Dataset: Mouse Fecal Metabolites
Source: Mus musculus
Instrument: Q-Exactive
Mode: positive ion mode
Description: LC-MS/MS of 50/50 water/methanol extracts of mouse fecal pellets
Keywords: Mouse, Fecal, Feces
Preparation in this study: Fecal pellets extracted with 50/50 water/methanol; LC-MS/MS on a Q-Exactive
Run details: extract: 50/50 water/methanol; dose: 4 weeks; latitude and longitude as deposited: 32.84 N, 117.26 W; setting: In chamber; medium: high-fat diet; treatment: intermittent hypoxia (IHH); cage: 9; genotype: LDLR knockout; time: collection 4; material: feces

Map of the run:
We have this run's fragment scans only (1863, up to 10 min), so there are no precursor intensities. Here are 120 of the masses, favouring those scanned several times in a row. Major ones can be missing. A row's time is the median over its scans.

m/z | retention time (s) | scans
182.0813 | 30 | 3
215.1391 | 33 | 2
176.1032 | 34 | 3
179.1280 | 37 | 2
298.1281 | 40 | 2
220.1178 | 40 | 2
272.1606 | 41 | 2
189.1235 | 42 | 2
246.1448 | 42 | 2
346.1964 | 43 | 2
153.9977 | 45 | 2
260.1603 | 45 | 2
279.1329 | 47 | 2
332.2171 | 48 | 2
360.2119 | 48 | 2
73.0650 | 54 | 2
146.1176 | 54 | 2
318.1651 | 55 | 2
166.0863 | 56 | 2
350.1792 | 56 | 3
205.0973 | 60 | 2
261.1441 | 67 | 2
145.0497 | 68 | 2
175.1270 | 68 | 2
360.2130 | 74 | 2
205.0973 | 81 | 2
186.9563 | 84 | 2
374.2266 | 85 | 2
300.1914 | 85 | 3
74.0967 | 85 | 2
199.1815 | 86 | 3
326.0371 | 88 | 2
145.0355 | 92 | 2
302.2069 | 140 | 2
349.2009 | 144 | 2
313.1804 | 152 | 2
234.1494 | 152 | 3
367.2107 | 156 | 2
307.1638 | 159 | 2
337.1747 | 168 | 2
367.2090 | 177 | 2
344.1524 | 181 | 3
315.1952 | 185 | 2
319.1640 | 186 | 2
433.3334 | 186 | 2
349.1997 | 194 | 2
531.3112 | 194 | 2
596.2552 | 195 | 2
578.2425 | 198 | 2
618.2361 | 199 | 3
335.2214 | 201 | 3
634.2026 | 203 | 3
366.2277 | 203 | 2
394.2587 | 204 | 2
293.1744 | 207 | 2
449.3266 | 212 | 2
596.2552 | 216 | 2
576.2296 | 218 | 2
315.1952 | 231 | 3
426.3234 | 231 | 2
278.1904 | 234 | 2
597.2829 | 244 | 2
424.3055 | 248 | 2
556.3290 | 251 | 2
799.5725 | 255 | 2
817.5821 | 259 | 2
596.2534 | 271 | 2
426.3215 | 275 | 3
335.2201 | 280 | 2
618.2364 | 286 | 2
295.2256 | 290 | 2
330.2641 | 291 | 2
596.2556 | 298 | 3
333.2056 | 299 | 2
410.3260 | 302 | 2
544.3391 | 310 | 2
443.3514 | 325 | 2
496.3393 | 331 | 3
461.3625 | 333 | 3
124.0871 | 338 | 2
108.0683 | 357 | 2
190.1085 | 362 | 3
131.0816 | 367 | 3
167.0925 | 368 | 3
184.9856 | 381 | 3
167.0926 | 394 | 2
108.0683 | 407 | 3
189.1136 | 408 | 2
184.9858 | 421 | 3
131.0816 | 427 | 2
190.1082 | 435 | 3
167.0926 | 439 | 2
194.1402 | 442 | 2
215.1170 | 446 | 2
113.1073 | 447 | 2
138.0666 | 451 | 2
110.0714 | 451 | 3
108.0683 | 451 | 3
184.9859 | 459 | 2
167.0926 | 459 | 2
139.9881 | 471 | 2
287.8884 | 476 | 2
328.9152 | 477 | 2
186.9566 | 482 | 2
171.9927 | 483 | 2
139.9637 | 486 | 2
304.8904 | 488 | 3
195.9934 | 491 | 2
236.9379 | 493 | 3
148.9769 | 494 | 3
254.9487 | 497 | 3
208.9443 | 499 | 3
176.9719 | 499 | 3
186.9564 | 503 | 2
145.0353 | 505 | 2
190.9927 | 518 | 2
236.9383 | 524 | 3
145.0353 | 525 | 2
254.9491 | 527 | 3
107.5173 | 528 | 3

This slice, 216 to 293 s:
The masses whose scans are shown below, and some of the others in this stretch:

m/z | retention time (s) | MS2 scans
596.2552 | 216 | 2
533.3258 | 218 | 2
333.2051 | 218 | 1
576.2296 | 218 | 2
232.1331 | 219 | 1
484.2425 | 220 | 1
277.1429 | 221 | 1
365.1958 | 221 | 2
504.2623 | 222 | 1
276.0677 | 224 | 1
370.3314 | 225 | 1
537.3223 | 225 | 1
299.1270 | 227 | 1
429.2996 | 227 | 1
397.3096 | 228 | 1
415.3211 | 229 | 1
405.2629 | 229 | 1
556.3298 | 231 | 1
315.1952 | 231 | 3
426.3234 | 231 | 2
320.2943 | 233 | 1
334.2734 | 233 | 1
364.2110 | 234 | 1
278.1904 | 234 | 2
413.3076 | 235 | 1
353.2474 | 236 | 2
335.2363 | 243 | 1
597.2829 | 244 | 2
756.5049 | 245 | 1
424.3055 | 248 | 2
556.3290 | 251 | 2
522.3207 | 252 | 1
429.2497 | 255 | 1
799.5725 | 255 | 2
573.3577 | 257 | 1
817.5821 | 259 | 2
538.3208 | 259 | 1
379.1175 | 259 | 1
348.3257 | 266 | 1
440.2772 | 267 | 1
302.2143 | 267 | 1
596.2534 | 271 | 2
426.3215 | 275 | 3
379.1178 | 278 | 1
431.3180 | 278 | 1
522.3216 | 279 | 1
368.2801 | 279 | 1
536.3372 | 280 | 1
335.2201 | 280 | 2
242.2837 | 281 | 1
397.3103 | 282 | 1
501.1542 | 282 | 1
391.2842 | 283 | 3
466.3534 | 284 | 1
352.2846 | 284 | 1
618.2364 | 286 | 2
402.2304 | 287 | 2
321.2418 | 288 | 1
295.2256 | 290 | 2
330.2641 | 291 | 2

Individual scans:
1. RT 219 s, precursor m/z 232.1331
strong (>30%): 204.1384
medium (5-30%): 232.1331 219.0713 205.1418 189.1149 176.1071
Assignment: Composition C14H18NO2+; not identified further. Estimated probability 1.00.
Fragment ions: 176.1071: C11H14NO+ (C3H4O lost); 204.1384: C13H18NO+ (CO lost); 232.1331: C14H18NO2+ (precursor)

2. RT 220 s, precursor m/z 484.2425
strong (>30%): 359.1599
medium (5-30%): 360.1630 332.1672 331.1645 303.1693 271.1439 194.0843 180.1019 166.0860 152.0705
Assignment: Ion C26H34N3O6+, likely [M+H]+ of C26H33N3O6; structure open. Estimated probability 0.92. Likely class: Tetrapyrroles and derivatives.
Fragment ions: 152.0705: C8H10NO2+; 166.0860: C9H12NO2+; 180.1019: C10H14NO2+; 271.1439: C16H19N2O2+; 303.1693: C17H23N2O3+; 331.1645: C18H23N2O4+; 359.1599: C19H23N2O5+

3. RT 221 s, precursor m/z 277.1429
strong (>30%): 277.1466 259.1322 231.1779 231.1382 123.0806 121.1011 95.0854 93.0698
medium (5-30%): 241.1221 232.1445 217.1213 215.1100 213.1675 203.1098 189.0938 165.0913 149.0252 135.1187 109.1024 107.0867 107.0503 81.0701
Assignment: Composition C16H21O4+; not identified further. Estimated probability 0.99.
Fragment ions: 81.0701: C6H9+; 93.0698: C7H9+; 95.0854: C7H11+; 121.1011: C9H13+; 123.0806: C8H11O+; 165.0913: C10H13O2+; 217.1213: C14H17O2+ (C2H4O2 lost); 231.1382: C15H19O2+ (CH2O2 lost); 241.1221: C16H17O2+ (2 H2O lost); 259.1322: C16H19O3+ (H2O lost); 277.1466: C16H21O4+ (precursor)
Ranked candidates: CC1=C(C)C(=O)C(CCC2(C)CCC(=O)O2)=C(C)C1=O as [M+H]+: 17%; Tocopheronic acid, CC1=C(C)C(=O)C(CCC(C)(O)CCC(=O)O)=C(C)C1=O as [M+H-H2O]+: 11%; CC(=CCC1=C(C)C(=O)C(C)=C(C)C1=O)CCC(=O)O as [M+H]+: 9%; something else: 63%

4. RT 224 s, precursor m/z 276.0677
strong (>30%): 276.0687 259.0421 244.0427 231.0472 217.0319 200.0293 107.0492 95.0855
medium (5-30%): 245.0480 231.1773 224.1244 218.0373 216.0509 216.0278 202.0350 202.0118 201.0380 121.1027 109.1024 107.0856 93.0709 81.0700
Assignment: Composition C14H14NO3S+; not identified further. Estimated probability 0.90.
Fragment ions: 81.0700: C6H9+; 93.0709: C7H9+; 107.0492: C7H7O+; 107.0856: C8H11+; 200.0293: C12H8OS+•; 201.0380: C12H9OS+ (C2H5NO2 lost); 217.0319: C12H9O2S+ (C2H5NO lost); 231.0472: C13H11O2S+ (CH3NO lost); 244.0427: C13H10NO2S+ (CH4O lost); 259.0421: C14H11O3S+ (NH3 lost); 276.0687: C14H14NO3S+ (precursor)

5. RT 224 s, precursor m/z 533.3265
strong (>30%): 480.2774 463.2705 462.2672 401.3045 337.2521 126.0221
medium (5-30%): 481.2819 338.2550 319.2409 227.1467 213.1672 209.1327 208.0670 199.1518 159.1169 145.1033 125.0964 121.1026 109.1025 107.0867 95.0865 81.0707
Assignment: Level 3: C26H45NO7S | [M+NH4]+ | Taurocholic acid or isomer | CC(CCC(=O)NCCS(=O)(=O)O)C1CCC2C3C(O)CC4CC(O)CCC4(C)C3CC(O)C12C.
Fragment ions: 81.0707: C6H9+; 95.0865: C7H11+; 107.0867: C8H11+; 126.0221: C2H8NO3S+; 159.1169: C12H15+; 199.1518: C12H23S+; 208.0670: C10H12N2OS+•; 213.1672: C13H25S+; 227.1467: C13H23OS+; 462.2672: C26H40NO4S+; 480.2774: C26H42NO5S+ (2 H2O + NH3 lost)

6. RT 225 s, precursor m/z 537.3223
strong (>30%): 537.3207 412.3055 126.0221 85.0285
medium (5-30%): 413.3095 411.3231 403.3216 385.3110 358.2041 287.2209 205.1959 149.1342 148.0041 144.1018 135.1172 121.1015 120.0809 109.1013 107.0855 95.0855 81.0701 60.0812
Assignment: Ion C25H49N2O8S+, likely [M+H]+ of C25H48N2O8S; structure open. Estimated probability 0.96. Likely class: Fatty Acyls.
Fragment ions: 60.0812: C3H10N+; 81.0701: C6H9+; 85.0285: C4H5O2+; 95.0855: C7H11+; 107.0855: C8H11+; 109.1013: C8H13+; 120.0809: C8H10N+; 121.1015: C9H13+; 126.0221: C2H8NO3S+; 135.1172: C10H15+; 144.1018: C7H14NO2+; 205.1959: C15H25+; 287.2209: C16H31O4+; 358.2041: C18H32NO4S+; 403.3216: C23H47O3S+; 411.3231: C23H43N2O4+; 412.3055: C23H42NO5+; 537.3207: C25H49N2O8S+ (precursor)
Ranked candidates for C25H48N2O8S [M+H]+: C[N+](C)(C)CC(CC(=O)[O-])OC(=O)CCCCCCCCCCCCCCC(=O)NCCS(=O)(=O)O (in silico): 21%; something else: 79%

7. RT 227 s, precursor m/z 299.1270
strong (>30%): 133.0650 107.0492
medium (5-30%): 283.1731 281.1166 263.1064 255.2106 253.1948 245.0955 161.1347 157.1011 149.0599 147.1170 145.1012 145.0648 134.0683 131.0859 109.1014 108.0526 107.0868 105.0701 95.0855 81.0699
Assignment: Level 3: C18H18O4 | [M+H]+ | Enterolactone or isomer | C1(Cc2cccc(O)c2)COC(=O)C1Cc1cccc(O)c1.
Fragment ions: 105.0701: C8H9+; 107.0492: C7H7O+; 133.0650: C9H9O+; 145.0648: C10H9O+; 149.0599: C9H9O2+; 245.0955: C18H13O+ (3 H2O lost); 263.1064: C18H15O2+ (2 H2O lost); 281.1166: C18H17O3+ (H2O lost)

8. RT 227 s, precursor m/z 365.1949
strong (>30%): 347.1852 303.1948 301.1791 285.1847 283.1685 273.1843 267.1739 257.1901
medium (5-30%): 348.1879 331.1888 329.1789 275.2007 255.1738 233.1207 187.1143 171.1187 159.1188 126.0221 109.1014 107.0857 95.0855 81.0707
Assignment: Composition C20H29O6+; not identified further. Estimated probability 1.00.
Fragment ions: 81.0707: C6H9+; 95.0855: C7H11+; 107.0857: C8H11+; 109.1014: C8H13+; 255.1738: C18H23O+; 257.1901: C18H25O+; 267.1739: C19H23O+; 273.1843: C18H25O2+ (C2H4O4 lost); 275.2007: C18H27O2+ (C2H2O4 lost); 283.1685: C19H23O2+; 285.1847: C19H25O2+ (CH4O4 lost); 301.1791: C19H25O3+ (CH2O2 + H2O lost); 303.1948: C19H27O3+ (CH2O3 lost); 347.1852: C20H27O5+ (H2O lost)

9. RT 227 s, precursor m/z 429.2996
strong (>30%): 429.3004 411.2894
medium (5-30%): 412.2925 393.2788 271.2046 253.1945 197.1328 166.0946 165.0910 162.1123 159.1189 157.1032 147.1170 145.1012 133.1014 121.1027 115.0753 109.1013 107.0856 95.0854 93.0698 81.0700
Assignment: Composition C27H41O4+; not identified further. Estimated probability 1.00. Likely class: Steroids and steroid derivatives.
Fragment ions: 81.0700: C6H9+; 93.0698: C7H9+; 95.0854: C7H11+; 107.0856: C8H11+; 109.1013: C8H13+; 115.0753: C6H11O2+; 133.1014: C10H13+; 145.1012: C11H13+; 147.1170: C11H15+; 165.0910: C10H13O2+; 197.1328: C15H17+; 253.1945: C19H25+; 271.2046: C19H27O+; 393.2788: C27H37O2+ (2 H2O lost); 411.2894: C27H39O3+ (H2O lost); 429.3004: C27H41O4+ (precursor)

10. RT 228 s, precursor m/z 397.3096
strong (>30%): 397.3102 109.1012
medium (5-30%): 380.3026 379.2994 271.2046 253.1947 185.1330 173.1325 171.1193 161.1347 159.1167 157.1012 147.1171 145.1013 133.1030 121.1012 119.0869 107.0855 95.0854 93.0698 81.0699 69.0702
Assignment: Composition C27H41O2+; not identified further. Estimated probability 1.00. Likely class: Steroids and steroid derivatives.
Fragment ions: 69.0702: C5H9+; 81.0699: C6H9+; 93.0698: C7H9+; 95.0854: C7H11+; 107.0855: C8H11+; 109.1012: C8H13+; 121.1012: C9H13+; 145.1013: C11H13+; 147.1171: C11H15+; 157.1012: C12H13+; 159.1167: C12H15+; 173.1325: C13H17+; 185.1330: C14H17+; 253.1947: C19H25+; 271.2046: C19H27O+; 379.2994: C27H39O+ (H2O lost); 397.3102: C27H41O2+ (precursor)

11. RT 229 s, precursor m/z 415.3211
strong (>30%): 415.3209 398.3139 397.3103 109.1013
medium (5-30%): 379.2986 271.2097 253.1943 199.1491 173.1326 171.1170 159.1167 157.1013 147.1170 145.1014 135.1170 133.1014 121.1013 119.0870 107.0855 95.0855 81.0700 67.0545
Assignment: Composition C27H43O3+; not identified further. Estimated probability 1.00.
Fragment ions: 67.0545: C5H7+; 81.0700: C6H9+; 95.0855: C7H11+; 107.0855: C8H11+; 109.1013: C8H13+; 121.1013: C9H13+; 133.1014: C10H13+; 135.1170: C10H15+; 145.1014: C11H13+; 147.1170: C11H15+; 157.1013: C12H13+; 159.1167: C12H15+; 171.1170: C13H15+; 173.1326: C13H17+; 199.1491: C15H19+; 253.1943: C19H25+; 379.2986: C27H39O+ (2 H2O lost); 397.3103: C27H41O2+ (H2O lost); 415.3209: C27H43O3+ (precursor)
Ranked candidates for C27H42O3 [M+H]+: CC1CCC2(OC1)OC1CC3C4CC=C5CC(O)CCC5(C)C4CCC3C1(C)C2C: 11%; Pseudodiosgenin, CC1=C(CCC(C)CO)OC2CC3C4CC=C5CC(O)CCC5(C)C4CCC3(C)C12: 5%; something else: 84%

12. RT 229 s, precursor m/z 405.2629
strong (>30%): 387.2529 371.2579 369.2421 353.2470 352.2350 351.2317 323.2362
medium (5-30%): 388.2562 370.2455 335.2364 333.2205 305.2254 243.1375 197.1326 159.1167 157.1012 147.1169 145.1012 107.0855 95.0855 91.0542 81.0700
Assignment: Composition C24H37O5+; not identified further. Estimated probability 1.00. Likely class: Steroids and steroid derivatives.
Fragment ions: 81.0700: C6H9+; 91.0542: C7H7+; 95.0855: C7H11+; 107.0855: C8H11+; 145.1012: C11H13+; 147.1169: C11H15+; 157.1012: C12H13+; 159.1167: C12H15+; 197.1326: C15H17+; 243.1375: C16H19O2+; 305.2254: C23H29+; 323.2362: C23H31O+; 333.2205: C24H29O+; 351.2317: C24H31O2+ (3 H2O lost); 369.2421: C24H33O3+ (2 H2O lost); 387.2529: C24H35O4+ (H2O lost)
Ranked candidates: 7beta-hydroxy-3,12-dioxo-5beta-cholan-24-oate, CC(CCC(=O)O)C1CCC2C3C(O)CC4CC(=O)CCC4(C)C3CC(=O)C12C as [M+H]+: 11%; CC(CCC(=O)O)C1CCC2C3C(O)CC4CC(O)CCC4(C)C3C(O)C(=O)C12C as [M+H-H2O]+: 3%; something else: 86%

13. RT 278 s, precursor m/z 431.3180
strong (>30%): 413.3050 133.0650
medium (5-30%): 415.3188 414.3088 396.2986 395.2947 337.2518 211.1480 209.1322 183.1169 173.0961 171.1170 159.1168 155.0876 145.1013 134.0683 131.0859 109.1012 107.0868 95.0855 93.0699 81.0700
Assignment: Composition C27H43O4+; not identified further. Estimated probability 0.99.
Fragment ions: 81.0700: C6H9+; 93.0699: C7H9+; 95.0855: C7H11+; 109.1012: C8H13+; 131.0859: C10H11+; 133.0650: C9H9O+; 145.1013: C11H13+; 159.1168: C12H15+; 171.1170: C13H15+; 173.0961: C12H13O+; 183.1169: C14H15+; 209.1322: C16H17+; 211.1480: C16H19+; 337.2518: C24H33O+; 395.2947: C27H39O2+ (2 H2O lost); 413.3050: C27H41O3+ (H2O lost)

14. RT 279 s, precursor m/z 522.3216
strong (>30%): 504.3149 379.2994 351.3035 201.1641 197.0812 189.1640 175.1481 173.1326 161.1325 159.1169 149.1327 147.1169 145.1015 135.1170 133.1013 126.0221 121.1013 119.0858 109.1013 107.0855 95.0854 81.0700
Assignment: Composition C29H48NO5S+; not identified further. Estimated probability 0.97. Likely class: Steroids and steroid derivatives.
Fragment ions: 81.0700: C6H9+; 95.0854: C7H11+; 107.0855: C8H11+; 109.1013: C8H13+; 119.0858: C9H11+; 121.1013: C9H13+; 126.0221: C2H8NO3S+; 133.1013: C10H13+; 135.1170: C10H15+; 145.1015: C11H13+; 147.1169: C11H15+; 149.1327: C11H17+; 159.1169: C12H15+; 161.1325: C12H17+; 173.1326: C13H17+; 175.1481: C13H19+; 189.1640: C14H21+; 197.0812: C10H13O4+; 201.1641: C15H21+; 351.3035: C26H39+; 379.2994: C27H39O+; 504.3149: C29H46NO4S+ (H2O lost)

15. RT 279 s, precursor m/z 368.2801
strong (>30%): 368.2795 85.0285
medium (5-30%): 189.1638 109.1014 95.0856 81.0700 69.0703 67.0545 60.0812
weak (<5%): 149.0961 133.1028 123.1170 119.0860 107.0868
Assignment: Composition C21H38NO4+; not identified further. Estimated probability 1.00. Likely class: Fatty Acyls.
Fragment ions: 60.0812: C3H10N+; 67.0545: C5H7+; 69.0703: C5H9+; 81.0700: C6H9+; 85.0285: C4H5O2+; 95.0856: C7H11+; 109.1014: C8H13+; 119.0860: C9H11+; 123.1170: C9H15+; 149.0961: C10H13O+; 189.1638: C14H21+; 368.2795: C21H38NO4+ (precursor)

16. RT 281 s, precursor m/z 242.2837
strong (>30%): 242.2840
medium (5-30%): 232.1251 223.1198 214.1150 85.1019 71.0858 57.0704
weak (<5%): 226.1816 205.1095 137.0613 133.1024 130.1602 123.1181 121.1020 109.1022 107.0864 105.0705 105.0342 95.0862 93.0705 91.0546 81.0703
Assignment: Composition C16H36N+; not identified further. Estimated probability 1.00.
Fragment ions: 57.0704: C4H9+; 71.0858: C5H11+; 85.1019: C6H13+; 130.1602: C8H20N+; 242.2840: C16H36N+ (precursor)

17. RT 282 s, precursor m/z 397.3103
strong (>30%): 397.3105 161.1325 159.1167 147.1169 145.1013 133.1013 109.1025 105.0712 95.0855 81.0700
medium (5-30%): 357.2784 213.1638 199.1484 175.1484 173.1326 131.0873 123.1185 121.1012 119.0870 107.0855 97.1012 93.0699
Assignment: Composition C27H41O2+; not identified further. Estimated probability 1.00. Likely class: Steroids and steroid derivatives.
Fragment ions: 81.0700: C6H9+; 93.0699: C7H9+; 95.0855: C7H11+; 97.1012: C7H13+; 107.0855: C8H11+; 121.1012: C9H13+; 133.1013: C10H13+; 145.1013: C11H13+; 147.1169: C11H15+; 159.1167: C12H15+; 161.1325: C12H17+; 173.1326: C13H17+; 175.1484: C13H19+; 199.1484: C15H19+; 213.1638: C16H21+; 357.2784: C24H37O2+ (C3H4 lost); 397.3105: C27H41O2+ (precursor)

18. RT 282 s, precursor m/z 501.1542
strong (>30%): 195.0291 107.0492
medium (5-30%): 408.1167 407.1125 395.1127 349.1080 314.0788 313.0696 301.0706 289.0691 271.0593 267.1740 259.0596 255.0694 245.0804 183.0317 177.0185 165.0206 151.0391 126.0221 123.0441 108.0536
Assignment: Ion C29H25O8+, likely [M+H]+ of C29H24O8; structure open. Estimated probability 0.95. Likely class: Diarylheptanoids.
Fragment ions: 107.0492: C7H7O+; 123.0441: C7H7O2+; 151.0391: C8H7O3+; 177.0185: C9H5O4+; 195.0291: C9H7O5+; 245.0804: C14H13O4+; 259.0596: C14H11O5+; 271.0593: C15H11O5+; 289.0691: C15H13O6+; 301.0706: C16H13O6+; 313.0696: C17H13O6+; 349.1080: C21H17O5+; 395.1127: C22H19O7+; 407.1125: C23H19O7+ (C6H6O lost)
Ranked candidates for C29H24O8 [M+H]+: gericudranin D, O=C1c2c(O)c(Cc3ccc(O)cc3)c(O)c(Cc3ccc(O)cc3)c2OC(c2ccc(O)cc2)C1O: 13%; something else: 87%

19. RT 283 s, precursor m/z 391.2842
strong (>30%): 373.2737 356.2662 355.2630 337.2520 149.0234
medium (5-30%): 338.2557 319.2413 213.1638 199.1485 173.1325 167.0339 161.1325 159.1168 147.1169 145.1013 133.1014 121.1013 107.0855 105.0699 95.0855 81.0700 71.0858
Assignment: Composition C24H39O4+; not identified further. Estimated probability 1.00. Likely class: Steroids and steroid derivatives.
Fragment ions: 71.0858: C5H11+; 81.0700: C6H9+; 95.0855: C7H11+; 105.0699: C8H9+; 107.0855: C8H11+; 121.1013: C9H13+; 133.1014: C10H13+; 145.1013: C11H13+; 147.1169: C11H15+; 149.0234: C8H5O3+; 159.1168: C12H15+; 161.1325: C12H17+; 167.0339: C8H7O4+; 173.1325: C13H17+; 199.1485: C15H19+; 213.1638: C16H21+; 319.2413: C24H31+; 337.2520: C24H33O+ (3 H2O lost); 355.2630: C24H35O2+ (2 H2O lost); 373.2737: C24H37O3+ (H2O lost)

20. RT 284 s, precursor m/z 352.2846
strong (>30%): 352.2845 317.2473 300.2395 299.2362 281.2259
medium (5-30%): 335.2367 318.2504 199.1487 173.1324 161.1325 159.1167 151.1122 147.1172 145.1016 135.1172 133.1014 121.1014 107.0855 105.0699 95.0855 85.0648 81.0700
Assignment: Composition C21H38NO3+; not identified further. Estimated probability 1.00. Likely class: Steroids and steroid derivatives.
Fragment ions: 81.0700: C6H9+; 85.0648: C5H9O+; 95.0855: C7H11+; 105.0699: C8H9+; 107.0855: C8H11+; 121.1014: C9H13+; 133.1014: C10H13+; 135.1172: C10H15+; 145.1016: C11H13+; 147.1172: C11H15+; 151.1122: C10H15O+; 159.1167: C12H15+; 161.1325: C12H17+; 173.1324: C13H17+; 281.2259: C21H29+; 299.2362: C21H31O+ (2 H2O + NH3 lost); 317.2473: C21H33O2+ (H2O + NH3 lost); 352.2845: C21H38NO3+ (precursor)

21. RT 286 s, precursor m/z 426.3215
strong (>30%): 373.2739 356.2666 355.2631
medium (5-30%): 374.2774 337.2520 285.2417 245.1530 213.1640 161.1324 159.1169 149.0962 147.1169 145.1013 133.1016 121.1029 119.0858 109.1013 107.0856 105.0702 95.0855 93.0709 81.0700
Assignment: [M+NH4]+ of C24H40O5: cholic acid, CC(CCC(=O)O)C1CCC2C3C(O)CC4CC(O)CCC4(C)C3CC(O)C12C, or an isomer much like it. Estimated probability 0.98. Likely class: Steroids and steroid derivatives.
Fragment ions: 81.0700: C6H9+; 93.0709: C7H9+; 95.0855: C7H11+; 105.0702: C8H9+; 107.0856: C8H11+; 109.1013: C8H13+; 119.0858: C9H11+; 133.1016: C10H13+; 145.1013: C11H13+; 147.1169: C11H15+; 149.0962: C10H13O+; 159.1169: C12H15+; 161.1324: C12H17+; 213.1640: C16H21+; 285.2417: C17H33O3+; 337.2520: C24H33O+; 355.2631: C24H35O2+; 373.2739: C24H37O3+ (2 H2O + NH3 lost)
Ranked candidates for C24H40O5 [M+NH4]+: cholic acid, CC(CCC(=O)O)C1CCC2C3C(O)CC4CC(O)CCC4(C)C3CC(O)C12C: 45%; Muricholic acid, CC(CCC(=O)O)C1CCC2C3C(O)C(O)C4CC(O)CCC4(C)C3CCC12C: 10%; CC(CCC(=O)O)C1C(O)CC2C3C(O)CC4CCCCC4(C)C3CC(O)C21C: 7%; CC(CCC(=O)O)C1CC(O)C2C3CCC4CC(O)CCC4(C)C3C(O)CC12C: 5%; 1,3,12-Trihydroxycholan-24-oic acid, CC(CCC(=O)O)C1CCC2C3CCC4CC(O)CC(O)C4(C)C3CC(O)C12C: 4%; something else: 29%

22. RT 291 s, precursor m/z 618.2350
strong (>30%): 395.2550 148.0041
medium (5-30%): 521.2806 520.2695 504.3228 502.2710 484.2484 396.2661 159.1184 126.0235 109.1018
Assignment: Tentatively 3-Sulfocholyltaurine, CC(CCC(=O)NCCS(=O)(=O)O)C1CCC2C3C(O)CC4CC(OS(=O)(=O)O)CCC4(C)C3CC(O)C12C or a related isomer (C26H45NO10S2, [M+Na]+). Estimated probability 0.51. Likely class: Steroids and steroid derivatives.
Fragment ions: 109.1018: C8H13+; 148.0041: C2H7NNaO3S+; 520.2695: C26H43NNaO6S+ (H2O4S lost); 521.2806: C25H45O9S+ (CNNaOS lost)
Ranked candidates for C26H45NO10S2 [M+Na]+: 3-Sulfocholyltaurine, CC(CCC(=O)NCCS(=O)(=O)O)C1CCC2C3C(O)CC4CC(OS(=O)(=O)O)CCC4(C)C3CC(O)C12C: 13%; CC(CCC(=O)NCCS(=O)(=O)O)C1CCC2C3C(OS(=O)(=O)O)CC4CC(O)CCC4(C)C3CC(O)C12C: 9%; CC(CCC(=O)NCCS(=O)(=O)O)C1CCC2C3C(OS(=O)(=O)O)C(O)C4CC(O)CCC4(C)C3CCC12C: 7%; something else: 71%

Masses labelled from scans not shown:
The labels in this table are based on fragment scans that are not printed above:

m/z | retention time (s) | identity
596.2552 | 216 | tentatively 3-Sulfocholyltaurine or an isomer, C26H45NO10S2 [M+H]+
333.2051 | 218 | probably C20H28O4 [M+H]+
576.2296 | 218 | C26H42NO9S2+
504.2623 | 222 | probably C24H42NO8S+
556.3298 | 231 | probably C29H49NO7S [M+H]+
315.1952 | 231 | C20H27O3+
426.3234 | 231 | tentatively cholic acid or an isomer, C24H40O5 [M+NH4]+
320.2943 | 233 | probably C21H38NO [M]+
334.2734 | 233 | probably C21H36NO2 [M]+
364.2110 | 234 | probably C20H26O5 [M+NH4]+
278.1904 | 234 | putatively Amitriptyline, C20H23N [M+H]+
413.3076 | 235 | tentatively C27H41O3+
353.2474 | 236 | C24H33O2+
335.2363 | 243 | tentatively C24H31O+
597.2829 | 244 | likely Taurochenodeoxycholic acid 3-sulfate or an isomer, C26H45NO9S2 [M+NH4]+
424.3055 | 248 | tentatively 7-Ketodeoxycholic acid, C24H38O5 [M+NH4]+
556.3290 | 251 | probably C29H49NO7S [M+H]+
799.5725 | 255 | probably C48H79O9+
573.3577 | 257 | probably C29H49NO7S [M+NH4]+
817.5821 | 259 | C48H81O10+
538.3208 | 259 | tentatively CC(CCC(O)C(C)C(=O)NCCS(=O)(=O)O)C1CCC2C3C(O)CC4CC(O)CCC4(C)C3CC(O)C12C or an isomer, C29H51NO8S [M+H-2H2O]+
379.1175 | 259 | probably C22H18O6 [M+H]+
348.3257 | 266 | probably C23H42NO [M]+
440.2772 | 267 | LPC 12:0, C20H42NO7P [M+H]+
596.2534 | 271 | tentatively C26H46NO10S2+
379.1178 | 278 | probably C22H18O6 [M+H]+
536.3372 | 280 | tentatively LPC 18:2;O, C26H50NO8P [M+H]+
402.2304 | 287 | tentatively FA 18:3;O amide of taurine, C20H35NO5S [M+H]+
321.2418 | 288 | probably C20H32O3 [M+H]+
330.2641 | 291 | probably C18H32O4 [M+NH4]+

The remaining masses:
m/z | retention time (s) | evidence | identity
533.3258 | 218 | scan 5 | tentatively Taurocholic acid or an isomer, C26H45NO7S [M+NH4]+
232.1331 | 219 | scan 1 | C14H18NO2+
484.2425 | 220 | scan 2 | probably C26H33N3O6 [M+H]+
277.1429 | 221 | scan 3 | C16H21O4+
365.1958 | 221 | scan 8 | C20H29O6+
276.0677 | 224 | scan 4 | C14H14NO3S+
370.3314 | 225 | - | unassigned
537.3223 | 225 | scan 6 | probably C25H48N2O8S [M+H]+
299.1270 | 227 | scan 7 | tentatively Enterolactone or an isomer, C18H18O4 [M+H]+
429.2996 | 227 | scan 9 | C27H41O4+
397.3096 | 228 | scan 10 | C27H41O2+
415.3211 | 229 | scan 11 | C27H43O3+
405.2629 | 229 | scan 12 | C24H37O5+
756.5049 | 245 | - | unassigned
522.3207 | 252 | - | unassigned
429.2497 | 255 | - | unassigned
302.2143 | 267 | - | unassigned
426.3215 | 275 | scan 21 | cholic acid or an isomer, C24H40O5 [M+NH4]+
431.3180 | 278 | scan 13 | C27H43O4+
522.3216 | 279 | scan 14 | C29H48NO5S+
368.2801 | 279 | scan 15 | C21H38NO4+
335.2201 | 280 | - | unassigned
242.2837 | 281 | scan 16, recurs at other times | C16H36N+ (perhaps background, or a peak's tail)
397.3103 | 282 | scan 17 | C27H41O2+
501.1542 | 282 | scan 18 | probably C29H24O8 [M+H]+
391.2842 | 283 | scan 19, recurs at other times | C24H39O4+ (perhaps background, or a peak's tail)
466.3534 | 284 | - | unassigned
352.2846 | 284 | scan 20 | C21H38NO3+
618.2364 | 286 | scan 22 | tentatively 3-Sulfocholyltaurine or an isomer, C26H45NO10S2 [M+Na]+
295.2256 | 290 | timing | probably [M+H-H2O]+ of the molecule that gives 330.2641 (C18H32O4)

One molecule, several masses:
- At 291 s, 2 masses probably come from one molecule, C18H32O4: 330.2641 [M+NH4]+ and 295.2256 [M+H-H2O]+.